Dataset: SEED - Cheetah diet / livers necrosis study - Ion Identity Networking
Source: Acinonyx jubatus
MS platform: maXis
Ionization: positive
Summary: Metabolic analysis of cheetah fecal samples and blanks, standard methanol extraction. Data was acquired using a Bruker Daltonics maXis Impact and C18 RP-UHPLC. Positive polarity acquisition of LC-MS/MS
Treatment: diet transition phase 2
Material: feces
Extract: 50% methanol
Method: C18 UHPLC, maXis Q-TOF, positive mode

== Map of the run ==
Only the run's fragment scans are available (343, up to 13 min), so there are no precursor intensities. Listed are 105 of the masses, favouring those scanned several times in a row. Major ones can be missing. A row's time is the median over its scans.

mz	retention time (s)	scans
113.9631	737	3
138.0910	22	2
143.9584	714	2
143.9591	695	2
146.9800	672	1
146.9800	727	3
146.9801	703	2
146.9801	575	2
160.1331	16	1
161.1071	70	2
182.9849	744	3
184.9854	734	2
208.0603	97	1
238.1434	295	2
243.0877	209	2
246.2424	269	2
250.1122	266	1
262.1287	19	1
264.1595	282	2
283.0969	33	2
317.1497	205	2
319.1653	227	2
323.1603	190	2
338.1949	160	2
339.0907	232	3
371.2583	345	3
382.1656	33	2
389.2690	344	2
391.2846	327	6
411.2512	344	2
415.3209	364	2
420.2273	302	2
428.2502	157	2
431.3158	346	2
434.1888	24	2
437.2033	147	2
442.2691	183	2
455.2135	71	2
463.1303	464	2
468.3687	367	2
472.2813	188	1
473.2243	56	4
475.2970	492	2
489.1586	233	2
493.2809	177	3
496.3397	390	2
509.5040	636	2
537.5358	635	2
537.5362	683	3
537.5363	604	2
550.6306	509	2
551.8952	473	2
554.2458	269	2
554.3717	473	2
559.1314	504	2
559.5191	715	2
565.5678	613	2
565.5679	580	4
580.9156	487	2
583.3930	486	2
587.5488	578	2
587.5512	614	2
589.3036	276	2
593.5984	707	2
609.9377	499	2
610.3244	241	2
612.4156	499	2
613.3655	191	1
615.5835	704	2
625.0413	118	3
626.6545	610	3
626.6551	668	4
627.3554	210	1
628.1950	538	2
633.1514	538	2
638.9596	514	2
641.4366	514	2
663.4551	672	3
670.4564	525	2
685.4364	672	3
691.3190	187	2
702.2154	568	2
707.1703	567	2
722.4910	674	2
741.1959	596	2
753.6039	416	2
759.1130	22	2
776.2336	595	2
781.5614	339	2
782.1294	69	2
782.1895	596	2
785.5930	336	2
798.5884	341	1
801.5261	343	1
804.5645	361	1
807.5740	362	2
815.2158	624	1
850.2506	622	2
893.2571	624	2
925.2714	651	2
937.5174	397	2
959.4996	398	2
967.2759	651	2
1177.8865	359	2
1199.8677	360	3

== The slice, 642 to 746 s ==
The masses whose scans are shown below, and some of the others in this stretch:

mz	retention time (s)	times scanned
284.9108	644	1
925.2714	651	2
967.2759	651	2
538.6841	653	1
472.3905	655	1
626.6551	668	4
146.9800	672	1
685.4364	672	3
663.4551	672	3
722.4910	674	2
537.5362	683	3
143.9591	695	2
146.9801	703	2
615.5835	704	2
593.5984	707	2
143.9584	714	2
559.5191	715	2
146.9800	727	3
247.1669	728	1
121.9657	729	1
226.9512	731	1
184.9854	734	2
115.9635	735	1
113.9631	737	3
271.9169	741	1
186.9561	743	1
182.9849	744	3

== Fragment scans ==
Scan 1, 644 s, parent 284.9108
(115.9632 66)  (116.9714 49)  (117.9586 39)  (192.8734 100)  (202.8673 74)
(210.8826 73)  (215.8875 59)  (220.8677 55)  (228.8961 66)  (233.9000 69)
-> Reads as inorganic or metal-containing ion.

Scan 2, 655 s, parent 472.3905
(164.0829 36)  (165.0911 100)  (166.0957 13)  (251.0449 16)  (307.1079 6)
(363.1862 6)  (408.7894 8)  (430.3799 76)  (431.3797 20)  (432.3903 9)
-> Ranked ion formulas (unconfirmed): C27H55NO3P+ 0.15. Precursor loses C2H2O to 430.3799. By mass alone: 165.0911 C10H13O2+.

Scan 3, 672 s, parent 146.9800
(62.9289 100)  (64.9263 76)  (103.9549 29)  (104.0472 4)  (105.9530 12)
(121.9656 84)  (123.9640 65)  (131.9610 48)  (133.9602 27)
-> Reads as inorganic or metal-containing ion.

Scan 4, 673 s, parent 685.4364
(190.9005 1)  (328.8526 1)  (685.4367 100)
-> Ion formula C42H63NaO4P+; adduct and structure open. This ion alone may not settle the call.

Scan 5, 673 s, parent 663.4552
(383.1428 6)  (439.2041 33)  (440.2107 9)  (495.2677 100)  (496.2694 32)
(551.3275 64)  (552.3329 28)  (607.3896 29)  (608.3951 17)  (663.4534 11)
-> [M+H]+, C42H63O4P, C(C)(C)(C)c1ccc(OP(=O)(Oc2ccc(C(C)(C)C)cc2C(C)(C)C)Oc2ccc(C(C)(C)C)cc2C(C)(C)C)c(C(C)(C)C)c1, Tris(2,4-di-tert-butylphenyl)phosphate [level 2].
Assigned peaks: m/z 439.2041 C26H32O4P+ | m/z 551.3275 C34H48O4P+ (C8H16 lost) | m/z 607.3896 C38H56O4P+ (C4H8 lost) | m/z 608.3951 C38H57O4P+• | m/z 663.4534 precursor

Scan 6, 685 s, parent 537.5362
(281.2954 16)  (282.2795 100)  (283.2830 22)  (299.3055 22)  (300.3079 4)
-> Tentatively N-[2-(hexadecanoylamino)ethyl]hexadecanamide, CCCCCCCCCCCCCCCC(=O)NCCNC(=O)CCCCCCCCCCCCCCC or a related isomer (C34H68N2O2, [M+H]+).
Assigned peaks: m/z 281.2954 C18H37N2+ | m/z 282.2795 C18H36NO+ | m/z 299.3055 C18H39N2O+

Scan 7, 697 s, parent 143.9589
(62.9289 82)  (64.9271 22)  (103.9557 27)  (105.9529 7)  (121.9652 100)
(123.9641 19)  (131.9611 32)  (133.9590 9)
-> Reads as inorganic or metal-containing ion.

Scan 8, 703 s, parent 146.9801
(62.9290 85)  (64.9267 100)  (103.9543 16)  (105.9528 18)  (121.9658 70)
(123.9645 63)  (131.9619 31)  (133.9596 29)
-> Reads as inorganic or metal-containing ion.

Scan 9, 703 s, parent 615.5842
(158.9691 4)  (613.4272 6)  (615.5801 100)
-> Reads as inorganic or metal-containing ion. This scan alone may not settle the call.

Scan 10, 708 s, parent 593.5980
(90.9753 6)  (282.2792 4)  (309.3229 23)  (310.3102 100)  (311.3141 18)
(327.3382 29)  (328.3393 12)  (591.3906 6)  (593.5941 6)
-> Best ion formula, uncertain: C38H77N2O2+. This spectrum alone may not be enough to confirm it.
Possible structures for C38H76N2O2 [M+H]+ (probability): 41% CCCCCCCCCCCCCCCCCC(=O)NCCNC(=O)CCCCCCCCCCCCCCCCC | 59% not listed
Assigned peaks: m/z 282.2792 C18H36NO+ | m/z 310.3102 C20H40NO+ | m/z 593.5941 precursor

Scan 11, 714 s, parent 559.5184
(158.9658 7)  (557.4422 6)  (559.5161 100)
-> Reads as inorganic or metal-containing ion. This scan alone may not settle the call.

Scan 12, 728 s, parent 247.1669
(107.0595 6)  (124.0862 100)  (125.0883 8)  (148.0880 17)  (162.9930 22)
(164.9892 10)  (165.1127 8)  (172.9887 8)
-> Best ion formula, uncertain: C12H19N6+. This ion alone may not settle the call.
Assigned peaks: m/z 107.0595 C6H7N2+ (C6H12N4 lost) | m/z 124.0862 C6H10N3+ (C6H9N3 lost) | m/z 165.1127 C8H13N4+ (C4H6N2 lost)

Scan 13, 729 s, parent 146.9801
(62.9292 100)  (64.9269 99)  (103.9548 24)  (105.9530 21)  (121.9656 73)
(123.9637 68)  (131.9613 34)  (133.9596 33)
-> Reads as inorganic or metal-containing ion.

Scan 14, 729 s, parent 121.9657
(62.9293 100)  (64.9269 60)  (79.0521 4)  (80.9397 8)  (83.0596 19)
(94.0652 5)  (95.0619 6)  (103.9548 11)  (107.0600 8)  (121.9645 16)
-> Reads as inorganic or metal-containing ion.

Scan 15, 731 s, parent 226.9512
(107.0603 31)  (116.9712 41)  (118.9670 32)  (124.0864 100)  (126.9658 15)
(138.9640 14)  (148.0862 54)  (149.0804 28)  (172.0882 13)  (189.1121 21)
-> Reads as salt cluster ion. This scan alone may not settle the call.

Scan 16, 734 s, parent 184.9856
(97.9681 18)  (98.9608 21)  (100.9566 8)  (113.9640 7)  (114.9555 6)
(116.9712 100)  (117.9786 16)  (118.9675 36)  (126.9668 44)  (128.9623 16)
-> Reads as inorganic or metal-containing ion.

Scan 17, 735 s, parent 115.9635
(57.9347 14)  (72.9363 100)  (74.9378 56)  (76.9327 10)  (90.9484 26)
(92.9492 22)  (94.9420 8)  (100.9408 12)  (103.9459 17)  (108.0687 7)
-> Reads as inorganic or metal-containing ion.

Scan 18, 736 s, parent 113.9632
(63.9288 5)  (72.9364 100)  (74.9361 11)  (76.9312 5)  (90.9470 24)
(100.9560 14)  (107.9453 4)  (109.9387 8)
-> Reads as inorganic or metal-containing ion.

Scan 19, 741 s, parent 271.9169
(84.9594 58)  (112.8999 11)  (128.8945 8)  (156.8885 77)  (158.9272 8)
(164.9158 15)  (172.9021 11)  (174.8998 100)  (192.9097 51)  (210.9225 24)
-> Reads as inorganic or metal-containing ion.

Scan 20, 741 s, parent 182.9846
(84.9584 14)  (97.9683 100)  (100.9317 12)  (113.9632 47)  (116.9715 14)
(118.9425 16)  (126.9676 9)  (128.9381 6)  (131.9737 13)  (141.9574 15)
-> Reads as inorganic or metal-containing ion.

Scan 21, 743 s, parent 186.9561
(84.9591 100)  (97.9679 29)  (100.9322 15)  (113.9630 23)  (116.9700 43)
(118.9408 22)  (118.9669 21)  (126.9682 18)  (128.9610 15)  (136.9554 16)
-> Reads as inorganic or metal-containing ion.

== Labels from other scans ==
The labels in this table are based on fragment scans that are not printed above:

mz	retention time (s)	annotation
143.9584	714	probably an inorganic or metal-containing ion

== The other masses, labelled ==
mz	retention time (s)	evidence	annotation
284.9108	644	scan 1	probably an inorganic or metal-containing ion
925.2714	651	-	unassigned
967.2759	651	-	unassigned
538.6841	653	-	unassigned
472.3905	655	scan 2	unassigned
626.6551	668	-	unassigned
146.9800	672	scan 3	probably an inorganic or metal-containing ion
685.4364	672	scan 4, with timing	probably [M+Na]+ of the molecule that gives 663.4551 (putatively Tris(2,4-di-tert-butylphenyl)phosphate), usually a lab contaminant
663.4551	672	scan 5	putatively Tris(2,4-di-tert-butylphenyl)phosphate, C42H63O4P [M+H]+, usually a lab contaminant
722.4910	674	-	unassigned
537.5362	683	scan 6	tentatively N-[2-(hexadecanoylamino)ethyl]hexadecanamide or an isomer, C34H68N2O2 [M+H]+, usually a lab contaminant
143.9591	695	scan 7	probably an inorganic or metal-containing ion
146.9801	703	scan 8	probably an inorganic or metal-containing ion
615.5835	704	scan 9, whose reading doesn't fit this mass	unassigned
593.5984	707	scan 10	tentatively C38H77N2O2+
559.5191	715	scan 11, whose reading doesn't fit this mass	unassigned
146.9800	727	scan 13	probably an inorganic or metal-containing ion
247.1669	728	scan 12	tentatively C12H19N6+
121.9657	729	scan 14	probably an inorganic or metal-containing ion
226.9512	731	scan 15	probably a salt cluster ion
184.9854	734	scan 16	probably an inorganic or metal-containing ion
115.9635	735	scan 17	probably an inorganic or metal-containing ion
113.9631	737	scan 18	probably an inorganic or metal-containing ion
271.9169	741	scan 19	probably an inorganic or metal-containing ion
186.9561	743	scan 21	probably an inorganic or metal-containing ion
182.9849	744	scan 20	probably an inorganic or metal-containing ion

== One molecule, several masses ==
- At 672 s, 2 masses probably come from one molecule, putatively Tris(2,4-di-tert-butylphenyl)phosphate (C42H63O4P), usually a lab contaminant: 663.4551 [M+H]+ and 685.4364 [M+Na]+.